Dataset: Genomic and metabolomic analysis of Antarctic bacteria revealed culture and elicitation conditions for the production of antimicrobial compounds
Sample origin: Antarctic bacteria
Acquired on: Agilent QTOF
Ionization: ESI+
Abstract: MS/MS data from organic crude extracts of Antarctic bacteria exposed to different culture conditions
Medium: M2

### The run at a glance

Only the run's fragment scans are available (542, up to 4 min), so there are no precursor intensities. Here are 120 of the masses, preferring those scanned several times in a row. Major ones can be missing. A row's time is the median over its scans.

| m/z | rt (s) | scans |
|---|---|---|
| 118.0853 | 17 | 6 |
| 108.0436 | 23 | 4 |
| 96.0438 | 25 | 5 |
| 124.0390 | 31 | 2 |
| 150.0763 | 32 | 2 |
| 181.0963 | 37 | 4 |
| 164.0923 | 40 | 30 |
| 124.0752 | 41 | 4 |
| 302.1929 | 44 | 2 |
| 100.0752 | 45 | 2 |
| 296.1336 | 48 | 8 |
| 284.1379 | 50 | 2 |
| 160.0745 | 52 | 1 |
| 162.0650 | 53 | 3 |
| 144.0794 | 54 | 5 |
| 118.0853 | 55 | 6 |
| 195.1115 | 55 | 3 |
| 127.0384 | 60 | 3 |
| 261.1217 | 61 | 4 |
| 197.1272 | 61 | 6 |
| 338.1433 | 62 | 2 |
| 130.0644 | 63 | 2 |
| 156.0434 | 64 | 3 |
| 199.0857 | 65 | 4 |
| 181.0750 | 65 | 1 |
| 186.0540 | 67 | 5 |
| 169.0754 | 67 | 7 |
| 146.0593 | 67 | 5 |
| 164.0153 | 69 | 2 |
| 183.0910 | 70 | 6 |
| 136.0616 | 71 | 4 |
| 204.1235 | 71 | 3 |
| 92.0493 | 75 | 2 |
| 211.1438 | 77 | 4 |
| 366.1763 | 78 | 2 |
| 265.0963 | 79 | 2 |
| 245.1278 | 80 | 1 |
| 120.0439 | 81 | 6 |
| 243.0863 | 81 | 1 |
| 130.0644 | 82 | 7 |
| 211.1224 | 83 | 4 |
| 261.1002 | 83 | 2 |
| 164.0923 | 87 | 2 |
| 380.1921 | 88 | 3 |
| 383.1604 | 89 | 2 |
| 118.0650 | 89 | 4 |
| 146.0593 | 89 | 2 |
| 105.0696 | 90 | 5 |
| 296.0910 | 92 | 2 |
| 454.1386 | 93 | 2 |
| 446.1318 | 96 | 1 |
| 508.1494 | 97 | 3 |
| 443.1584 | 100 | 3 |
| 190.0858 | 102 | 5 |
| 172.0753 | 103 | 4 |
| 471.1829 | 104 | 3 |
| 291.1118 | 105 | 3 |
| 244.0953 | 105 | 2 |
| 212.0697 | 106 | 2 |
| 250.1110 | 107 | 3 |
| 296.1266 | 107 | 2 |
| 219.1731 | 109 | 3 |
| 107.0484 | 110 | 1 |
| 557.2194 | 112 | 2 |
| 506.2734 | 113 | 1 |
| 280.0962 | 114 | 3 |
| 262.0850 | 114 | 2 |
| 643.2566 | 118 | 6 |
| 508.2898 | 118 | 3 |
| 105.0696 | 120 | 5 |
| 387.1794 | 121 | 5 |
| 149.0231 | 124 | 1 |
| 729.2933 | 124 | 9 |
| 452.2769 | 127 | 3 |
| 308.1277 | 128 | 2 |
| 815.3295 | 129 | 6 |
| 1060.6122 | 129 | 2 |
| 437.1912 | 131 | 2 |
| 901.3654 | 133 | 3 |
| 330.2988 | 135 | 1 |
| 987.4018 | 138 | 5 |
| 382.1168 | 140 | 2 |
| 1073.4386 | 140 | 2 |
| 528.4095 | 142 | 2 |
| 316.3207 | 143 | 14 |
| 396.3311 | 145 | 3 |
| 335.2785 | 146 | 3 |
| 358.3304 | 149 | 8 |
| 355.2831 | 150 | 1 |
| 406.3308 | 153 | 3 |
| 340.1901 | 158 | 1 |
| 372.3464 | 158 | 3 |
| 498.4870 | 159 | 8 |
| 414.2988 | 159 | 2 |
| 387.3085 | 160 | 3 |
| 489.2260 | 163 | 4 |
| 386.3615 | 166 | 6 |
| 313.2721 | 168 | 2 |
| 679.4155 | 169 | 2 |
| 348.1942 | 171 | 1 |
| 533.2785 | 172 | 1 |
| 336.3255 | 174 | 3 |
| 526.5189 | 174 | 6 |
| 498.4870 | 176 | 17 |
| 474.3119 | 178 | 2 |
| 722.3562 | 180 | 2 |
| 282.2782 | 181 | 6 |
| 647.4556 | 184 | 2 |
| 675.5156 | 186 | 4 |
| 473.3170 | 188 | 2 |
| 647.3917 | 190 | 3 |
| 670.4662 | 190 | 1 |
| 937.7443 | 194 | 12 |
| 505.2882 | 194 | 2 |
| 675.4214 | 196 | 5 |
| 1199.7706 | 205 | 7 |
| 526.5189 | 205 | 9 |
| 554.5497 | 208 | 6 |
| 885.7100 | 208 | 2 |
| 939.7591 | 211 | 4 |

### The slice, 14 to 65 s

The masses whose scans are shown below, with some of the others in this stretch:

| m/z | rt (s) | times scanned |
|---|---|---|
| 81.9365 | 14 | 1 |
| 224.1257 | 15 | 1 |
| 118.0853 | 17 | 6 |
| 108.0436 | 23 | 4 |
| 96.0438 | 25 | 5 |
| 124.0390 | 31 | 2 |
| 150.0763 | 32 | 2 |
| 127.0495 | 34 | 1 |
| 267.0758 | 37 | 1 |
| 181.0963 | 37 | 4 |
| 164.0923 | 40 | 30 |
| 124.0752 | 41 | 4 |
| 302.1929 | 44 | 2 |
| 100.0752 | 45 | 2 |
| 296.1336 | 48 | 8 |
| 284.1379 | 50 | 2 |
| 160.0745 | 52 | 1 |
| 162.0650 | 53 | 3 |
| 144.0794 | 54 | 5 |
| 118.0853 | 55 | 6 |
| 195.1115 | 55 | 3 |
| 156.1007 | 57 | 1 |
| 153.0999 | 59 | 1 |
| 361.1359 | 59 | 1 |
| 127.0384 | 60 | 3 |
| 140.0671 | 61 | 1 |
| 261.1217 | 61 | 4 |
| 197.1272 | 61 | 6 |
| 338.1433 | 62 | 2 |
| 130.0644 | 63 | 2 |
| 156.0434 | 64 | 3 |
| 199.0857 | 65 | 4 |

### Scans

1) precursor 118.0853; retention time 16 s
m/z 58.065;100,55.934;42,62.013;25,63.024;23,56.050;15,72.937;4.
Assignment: Composition C5H12NO2+; not identified further.
Annotated peaks: m/z 56.050 C3H6N+ loss of C2H6O2; m/z 58.065 C3H8N+ loss of C2H4O2

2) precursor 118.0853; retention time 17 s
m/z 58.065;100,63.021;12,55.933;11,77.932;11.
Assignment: Composition C5H12NO2+; not identified further.
Annotated peaks: m/z 58.065 C3H8N+ loss of C2H4O2

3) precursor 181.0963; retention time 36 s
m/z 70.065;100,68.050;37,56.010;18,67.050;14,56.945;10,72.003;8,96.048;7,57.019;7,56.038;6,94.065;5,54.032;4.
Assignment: Composition C9H13N2O2+; not identified further.
Annotated peaks: m/z 54.032 C3H4N+; m/z 68.050 C4H6N+; m/z 70.065 C4H8N+; m/z 94.065 C6H8N+ loss of C3H5NO2

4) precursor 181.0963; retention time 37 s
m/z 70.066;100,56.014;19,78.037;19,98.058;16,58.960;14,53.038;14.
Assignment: Composition C9H13N2O2+; not identified further.
Annotated peaks: m/z 53.038 C4H5+; m/z 56.014 C2H2NO+; m/z 70.066 C4H8N+

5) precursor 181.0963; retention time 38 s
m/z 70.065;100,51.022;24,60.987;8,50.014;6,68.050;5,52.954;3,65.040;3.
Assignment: Composition C9H13N2O2+; not identified further.
Annotated peaks: m/z 51.022 C4H3+; m/z 68.050 C4H6N+; m/z 70.065 C4H8N+

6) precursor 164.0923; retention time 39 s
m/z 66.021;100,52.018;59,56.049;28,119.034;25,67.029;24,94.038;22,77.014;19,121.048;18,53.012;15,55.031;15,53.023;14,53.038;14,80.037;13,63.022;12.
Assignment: Ion C7H10N5+, likely [M+H]+ of C7H9N5; structure open.
Structure candidates for C7H9N5 [M+H]+, most likely first: 6-dimethylaminopurine, CN(C)c1ncnc2nc[nH]c12 (0.43); N,N-dimethylpurin-4-amine, CN(C)C12N=CN=CC1=NC=N2 (0.05); not listed (0.52)
Annotated peaks: m/z 52.018 C3H2N+; m/z 53.038 C4H5+; m/z 56.049 C3H6N+; m/z 67.029 C3H3N2+ loss of C4H7N3; m/z 77.014 C4HN2+ loss of C3H9N3; m/z 119.034 C5H3N4+ loss of C2H7N

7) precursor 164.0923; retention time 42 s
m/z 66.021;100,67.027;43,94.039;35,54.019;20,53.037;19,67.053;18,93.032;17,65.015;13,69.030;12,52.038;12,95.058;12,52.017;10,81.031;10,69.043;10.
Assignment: Ion C7H10N5+, likely [M+H]+ of C7H9N5; structure open.
Structure candidates for C7H9N5 [M+H]+, most likely first: 6-dimethylaminopurine, CN(C)c1ncnc2nc[nH]c12 (0.43); N,N-dimethylpurin-4-amine, CN(C)C12N=CN=CC1=NC=N2 (0.05); not listed (0.52)
Annotated peaks: m/z 52.017 C3H2N+; m/z 53.037 C4H5+; m/z 69.043 C3H5N2+ loss of C4H5N3; m/z 94.039 C4H4N3+ loss of C3H6N2

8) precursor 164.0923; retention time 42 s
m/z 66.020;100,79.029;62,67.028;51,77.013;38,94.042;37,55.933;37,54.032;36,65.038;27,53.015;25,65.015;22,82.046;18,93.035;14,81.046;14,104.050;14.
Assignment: Ion C7H10N5+, likely [M+H]+ of C7H9N5; structure open.
Structure candidates, most likely first: 6-dimethylaminopurine, CN(C)c1ncnc2nc[nH]c12 as [M+H]+ (0.34); 3,9-dimethyladenine, Cn1cnc2c(N)nc[n+](C)c21 as [M]+ (0.10); CNc1ncc2c(ncn2C)n1 as [M+H]+ (in silico) (0.07); not listed (0.49)
Annotated peaks: m/z 54.032 C3H4N+; m/z 65.015 C3HN2+ loss of C4H9N3; m/z 67.028 C3H3N2+ loss of C4H7N3; m/z 77.013 C4HN2+ loss of C3H9N3; m/z 79.029 C4H3N2+ loss of C3H7N3

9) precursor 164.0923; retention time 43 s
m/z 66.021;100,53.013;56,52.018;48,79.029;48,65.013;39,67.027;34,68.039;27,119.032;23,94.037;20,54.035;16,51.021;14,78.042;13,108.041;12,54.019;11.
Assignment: Ion C7H10N5+, likely [M+H]+ of C7H9N5; structure open.
Structure candidates for C7H9N5 [M+H]+, most likely first: 6-dimethylaminopurine, CN(C)c1ncnc2nc[nH]c12 (0.26); N,N-dimethylpurin-4-amine, CN(C)C12N=CN=CC1=NC=N2 (0.06); not listed (0.68)
Annotated peaks: m/z 51.021 C4H3+; m/z 52.018 C3H2N+; m/z 53.013 C2HN2+; m/z 54.035 C3H4N+; m/z 65.013 C3HN2+ loss of C4H9N3; m/z 79.029 C4H3N2+ loss of C3H7N3

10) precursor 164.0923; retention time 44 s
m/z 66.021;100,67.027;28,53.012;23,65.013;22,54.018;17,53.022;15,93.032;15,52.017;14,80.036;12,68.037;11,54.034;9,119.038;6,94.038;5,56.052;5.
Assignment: Composition C7H10N5+; not identified further.
Annotated peaks: m/z 52.017 C3H2N+; m/z 53.012 C2HN2+; m/z 54.034 C3H4N+; m/z 65.013 C3HN2+ loss of C4H9N3; m/z 67.027 C3H3N2+ loss of C4H7N3

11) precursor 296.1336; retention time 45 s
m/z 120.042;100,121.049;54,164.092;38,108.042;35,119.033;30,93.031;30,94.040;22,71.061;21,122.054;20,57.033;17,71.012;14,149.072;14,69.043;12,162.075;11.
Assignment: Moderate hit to N6,N6-Dimethyladenosine, CN(C)c1ncnc2c1ncn2C1OC(CO)C(O)C1O; C12H17N5O4 as [M+H]+. The formula is firmer than the structure.
Annotated peaks: m/z 57.033 C3H5O+; m/z 69.043 C3H5N2+; m/z 71.012 C3H3O2+; m/z 71.061 C3H7N2+; m/z 94.040 C4H4N3+; m/z 119.033 C4H7O4+; m/z 149.072 C8H9N2O+; m/z 162.075 C6H12NO4+

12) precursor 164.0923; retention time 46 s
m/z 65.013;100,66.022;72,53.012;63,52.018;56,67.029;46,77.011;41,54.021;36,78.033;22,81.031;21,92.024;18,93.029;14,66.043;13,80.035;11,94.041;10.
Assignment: Composition C7H10N5+; not identified further.
Annotated peaks: m/z 52.018 C3H2N+; m/z 53.012 C2HN2+; m/z 65.013 C3HN2+ loss of C4H9N3; m/z 67.029 C3H3N2+ loss of C4H7N3; m/z 78.033 C5H4N+ loss of C2H6N4; m/z 92.024 C4H2N3+ loss of C3H8N2

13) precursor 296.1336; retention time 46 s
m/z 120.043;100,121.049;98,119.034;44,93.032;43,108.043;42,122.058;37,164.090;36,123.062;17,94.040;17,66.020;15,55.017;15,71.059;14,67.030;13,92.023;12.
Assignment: Tentative: N6,N6-Dimethyladenosine (C12H17N5O4, [M+H]+), CN(C)c1ncnc2c1ncn2C1OC(CO)C(O)C1O, or a close isomer.
Annotated peaks: m/z 55.017 C3H3O+; m/z 67.030 C3H3N2+; m/z 71.059 C3H7N2+; m/z 92.023 C4H2N3+; m/z 93.032 C6H5O+; m/z 94.040 C4H4N3+

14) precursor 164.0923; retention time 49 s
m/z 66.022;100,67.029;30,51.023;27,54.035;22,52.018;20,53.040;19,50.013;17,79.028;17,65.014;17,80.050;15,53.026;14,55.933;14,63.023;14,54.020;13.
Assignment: Ion C7H10N5+, likely [M+H]+ of C7H9N5; structure open.
Structure candidates for C7H9N5 [M+H]+, most likely first: 6-dimethylaminopurine, CN(C)c1ncnc2nc[nH]c12 (0.43); N,N-dimethylpurin-4-amine, CN(C)C12N=CN=CC1=NC=N2 (0.05); not listed (0.52)
Annotated peaks: m/z 51.023 C4H3+; m/z 52.018 C3H2N+; m/z 54.035 C3H4N+; m/z 65.014 C3HN2+ loss of C4H9N3; m/z 67.029 C3H3N2+ loss of C4H7N3; m/z 79.028 C4H3N2+ loss of C3H7N3; m/z 80.050 C5H6N+ loss of C2H4N4

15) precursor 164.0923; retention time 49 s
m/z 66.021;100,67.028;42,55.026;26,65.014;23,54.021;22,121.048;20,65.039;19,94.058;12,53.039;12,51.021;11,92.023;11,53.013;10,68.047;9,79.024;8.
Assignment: Ion C7H10N5+, likely [M+H]+ of C7H9N5; structure open.
Structure candidates for C7H9N5 [M+H]+, most likely first: 6-dimethylaminopurine, CN(C)c1ncnc2nc[nH]c12 (0.43); N,N-dimethylpurin-4-amine, CN(C)C12N=CN=CC1=NC=N2 (0.05); not listed (0.52)
Annotated peaks: m/z 51.021 C4H3+; m/z 53.013 C2HN2+; m/z 53.039 C4H5+; m/z 65.014 C3HN2+ loss of C4H9N3; m/z 67.028 C3H3N2+ loss of C4H7N3; m/z 92.023 C4H2N3+ loss of C3H8N2

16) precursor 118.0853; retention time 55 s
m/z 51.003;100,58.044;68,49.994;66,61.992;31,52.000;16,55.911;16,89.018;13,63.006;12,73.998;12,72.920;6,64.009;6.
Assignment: Tentative composition C5H12NO2+. Some main peaks are unassigned, so the spectrum may be mixed.

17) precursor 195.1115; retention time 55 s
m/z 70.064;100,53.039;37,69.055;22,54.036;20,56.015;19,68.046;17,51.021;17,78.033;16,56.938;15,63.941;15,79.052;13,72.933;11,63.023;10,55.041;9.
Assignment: [M+H]+ of C10H14N2O2; a weak lead is O=C1C2CCCN2C(=O)C2CCCN12 or something close to it. This scan alone may not settle the call.
Annotated peaks: m/z 53.039 C4H5+; m/z 63.023 C5H3+; m/z 70.064 C4H8N+; m/z 78.033 C5H4N+; m/z 79.052 C6H7+

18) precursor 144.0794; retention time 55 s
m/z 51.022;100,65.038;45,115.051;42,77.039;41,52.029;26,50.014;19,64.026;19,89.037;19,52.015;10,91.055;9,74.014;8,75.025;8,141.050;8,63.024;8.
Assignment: Composition C10H10N+; not identified further.
Annotated peaks: m/z 51.022 C4H3+ loss of C6H7N; m/z 63.024 C5H3+ loss of C5H7N; m/z 65.038 C5H5+ loss of C5H5N; m/z 77.039 C6H5+ loss of C4H5N; m/z 89.037 C7H5+ loss of C3H5N; m/z 91.055 C7H7+ loss of C3H3N

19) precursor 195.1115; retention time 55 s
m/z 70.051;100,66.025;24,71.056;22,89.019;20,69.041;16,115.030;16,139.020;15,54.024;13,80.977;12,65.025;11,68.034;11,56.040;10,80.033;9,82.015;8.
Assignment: Tentative composition C10H15N2O2+. This scan alone may not settle the call. Some main peaks are unassigned, so the spectrum may be mixed.

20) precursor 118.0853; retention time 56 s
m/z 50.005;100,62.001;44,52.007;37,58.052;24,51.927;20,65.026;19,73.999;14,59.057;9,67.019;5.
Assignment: Tentative composition C5H12NO2+. This scan alone may not settle the call. Some main peaks are unassigned, so the spectrum may be mixed.

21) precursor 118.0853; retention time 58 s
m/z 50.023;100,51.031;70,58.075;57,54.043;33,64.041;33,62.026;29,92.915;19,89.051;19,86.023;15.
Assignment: Composition C5H12NO2+; not identified further. This scan alone may not settle the call. Some main peaks are unassigned, so the spectrum may be mixed.

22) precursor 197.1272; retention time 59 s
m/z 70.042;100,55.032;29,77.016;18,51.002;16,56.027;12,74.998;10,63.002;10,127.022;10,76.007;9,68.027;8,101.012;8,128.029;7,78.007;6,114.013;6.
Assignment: Ion C10H17N2O2+, likely [M+H]+ of C10H16N2O2; structure open. This scan alone may not settle the call.

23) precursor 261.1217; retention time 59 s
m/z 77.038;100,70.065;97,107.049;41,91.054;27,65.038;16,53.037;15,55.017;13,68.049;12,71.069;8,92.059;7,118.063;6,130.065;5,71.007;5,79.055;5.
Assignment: cyclo(tyrosyl-prolyl), O=C1NC(Cc2ccc(O)cc2)C(=O)N2CCCC12 or a close isomer (C14H16N2O3, [M+H]+).
Annotated peaks: m/z 53.037 C4H5+; m/z 55.017 C3H3O+; m/z 65.038 C5H5+; m/z 68.049 C4H6N+; m/z 70.065 C4H8N+; m/z 77.038 C6H5+; m/z 79.055 C6H7+; m/z 91.054 C7H7+; m/z 107.049 C7H7O+; m/z 118.063 C8H8N+; m/z 130.065 C9H8N+

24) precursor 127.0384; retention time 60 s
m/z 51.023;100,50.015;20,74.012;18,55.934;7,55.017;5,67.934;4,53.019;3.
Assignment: Composition C6H7O3+; not identified further.
Annotated peaks: m/z 51.023 C4H3+ loss of C2H4O3; m/z 55.017 C3H3O+ loss of C3H4O2

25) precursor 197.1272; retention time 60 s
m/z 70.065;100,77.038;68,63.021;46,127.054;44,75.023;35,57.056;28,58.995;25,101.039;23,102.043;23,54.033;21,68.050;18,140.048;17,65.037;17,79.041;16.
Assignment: Ion C10H17N2O2+, likely [M+H]+ of C10H16N2O2; structure open. This scan alone may not settle the call.
Annotated peaks: m/z 54.033 C3H4N+; m/z 65.037 C5H5+; m/z 68.050 C4H6N+; m/z 70.065 C4H8N+; m/z 77.038 C6H5+; m/z 101.039 C8H5+

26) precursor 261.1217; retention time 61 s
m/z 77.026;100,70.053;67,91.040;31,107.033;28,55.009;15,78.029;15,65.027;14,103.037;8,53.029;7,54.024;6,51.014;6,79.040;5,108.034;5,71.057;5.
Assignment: [M+H]+ of C14H16N2O3; probably cyclo(tyrosyl-prolyl), O=C1NC(Cc2ccc(O)cc2)C(=O)N2CCCC12 or a near isomer. Class: Carboxylic acids and derivatives. This scan alone may not settle the call.
Annotated peaks: m/z 91.040 C3H7O3+; m/z 103.037 C4H7O3+

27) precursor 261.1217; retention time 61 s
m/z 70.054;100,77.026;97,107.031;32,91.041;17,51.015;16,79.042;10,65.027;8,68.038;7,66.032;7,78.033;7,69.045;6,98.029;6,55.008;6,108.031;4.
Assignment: Composition C14H17N2O3+; not identified further. This scan alone may not settle the call.
Annotated peaks: m/z 69.045 C3H5N2+

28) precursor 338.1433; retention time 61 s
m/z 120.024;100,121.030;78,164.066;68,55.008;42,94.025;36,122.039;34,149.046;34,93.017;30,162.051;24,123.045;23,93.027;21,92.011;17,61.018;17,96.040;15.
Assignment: No confident formula. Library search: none.

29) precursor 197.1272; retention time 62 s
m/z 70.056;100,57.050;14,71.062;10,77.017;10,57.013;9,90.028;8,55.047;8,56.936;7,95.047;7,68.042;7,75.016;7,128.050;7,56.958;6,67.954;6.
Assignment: Tentative composition C10H17N2O2+. This scan alone may not settle the call. Some main peaks are unassigned, so the spectrum may be mixed.

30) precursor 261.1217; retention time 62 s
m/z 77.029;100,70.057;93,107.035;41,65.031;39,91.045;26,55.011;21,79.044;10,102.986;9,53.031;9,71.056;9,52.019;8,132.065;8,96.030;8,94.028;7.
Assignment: Tentative composition C14H17N2O3+. This scan alone may not settle the call. Some main peaks are unassigned, so the spectrum may be mixed.

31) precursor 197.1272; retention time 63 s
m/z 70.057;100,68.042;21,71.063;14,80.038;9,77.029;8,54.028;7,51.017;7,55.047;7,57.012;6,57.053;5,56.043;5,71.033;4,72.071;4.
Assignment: Tentative composition C10H17N2O2+. This scan alone may not settle the call. Some main peaks are unassigned, so the spectrum may be mixed.

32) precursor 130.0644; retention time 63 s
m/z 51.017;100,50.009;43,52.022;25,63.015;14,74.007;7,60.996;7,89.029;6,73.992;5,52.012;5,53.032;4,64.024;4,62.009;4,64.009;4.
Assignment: Tentative composition C9H8N+. Some main peaks are unassigned, so the spectrum may be mixed.

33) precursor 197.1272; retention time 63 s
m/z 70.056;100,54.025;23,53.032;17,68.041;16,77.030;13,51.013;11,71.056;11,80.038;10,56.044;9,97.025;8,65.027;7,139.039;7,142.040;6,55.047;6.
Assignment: Tentative composition C10H17N2O2+. This scan alone may not settle the call. Some main peaks are unassigned, so the spectrum may be mixed.

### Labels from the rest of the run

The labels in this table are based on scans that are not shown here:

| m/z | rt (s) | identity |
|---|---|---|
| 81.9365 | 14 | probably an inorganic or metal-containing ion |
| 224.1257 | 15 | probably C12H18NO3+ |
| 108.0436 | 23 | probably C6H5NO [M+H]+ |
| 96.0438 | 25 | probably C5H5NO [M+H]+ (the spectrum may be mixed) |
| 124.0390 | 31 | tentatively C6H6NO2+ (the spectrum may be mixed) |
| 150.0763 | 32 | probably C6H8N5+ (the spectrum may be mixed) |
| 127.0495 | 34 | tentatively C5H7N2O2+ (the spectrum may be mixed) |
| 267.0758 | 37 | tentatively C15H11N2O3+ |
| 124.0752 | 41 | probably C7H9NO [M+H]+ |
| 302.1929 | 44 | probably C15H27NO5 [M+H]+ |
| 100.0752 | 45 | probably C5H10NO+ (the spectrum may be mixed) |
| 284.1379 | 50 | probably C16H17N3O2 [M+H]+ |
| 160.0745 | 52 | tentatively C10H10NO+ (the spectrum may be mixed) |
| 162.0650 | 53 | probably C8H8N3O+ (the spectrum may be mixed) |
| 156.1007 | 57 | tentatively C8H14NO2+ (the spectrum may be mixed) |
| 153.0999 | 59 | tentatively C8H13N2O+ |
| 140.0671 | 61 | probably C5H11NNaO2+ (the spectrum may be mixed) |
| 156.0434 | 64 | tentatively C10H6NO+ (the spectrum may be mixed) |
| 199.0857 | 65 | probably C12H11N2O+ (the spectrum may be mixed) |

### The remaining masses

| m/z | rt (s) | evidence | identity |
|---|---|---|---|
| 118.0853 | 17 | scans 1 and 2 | C5H12NO2+ |
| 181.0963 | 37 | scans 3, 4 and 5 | C9H13N2O2+ |
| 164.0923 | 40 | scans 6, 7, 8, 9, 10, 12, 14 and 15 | probably C7H9N5 [M+H]+ |
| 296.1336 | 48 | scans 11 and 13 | tentatively N6,N6-Dimethyladenosine or an isomer, C12H17N5O4 [M+H]+ |
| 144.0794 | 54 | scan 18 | C10H10N+ |
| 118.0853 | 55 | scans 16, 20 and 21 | tentatively C5H12NO2+ (the spectrum may be mixed) |
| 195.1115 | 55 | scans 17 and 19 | tentatively O=C1C2CCCN2C(=O)C2CCCN12 or an isomer, C10H14N2O2 [M+H]+ |
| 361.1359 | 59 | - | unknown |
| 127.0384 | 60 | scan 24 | C6H7O3+ |
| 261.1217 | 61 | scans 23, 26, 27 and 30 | cyclo(tyrosyl-prolyl) or an isomer, C14H16N2O3 [M+H]+ |
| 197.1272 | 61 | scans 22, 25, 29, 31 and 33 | probably C10H16N2O2 [M+H]+ |
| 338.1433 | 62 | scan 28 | unknown |
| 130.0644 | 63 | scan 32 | tentatively C9H8N+ (the spectrum may be mixed) |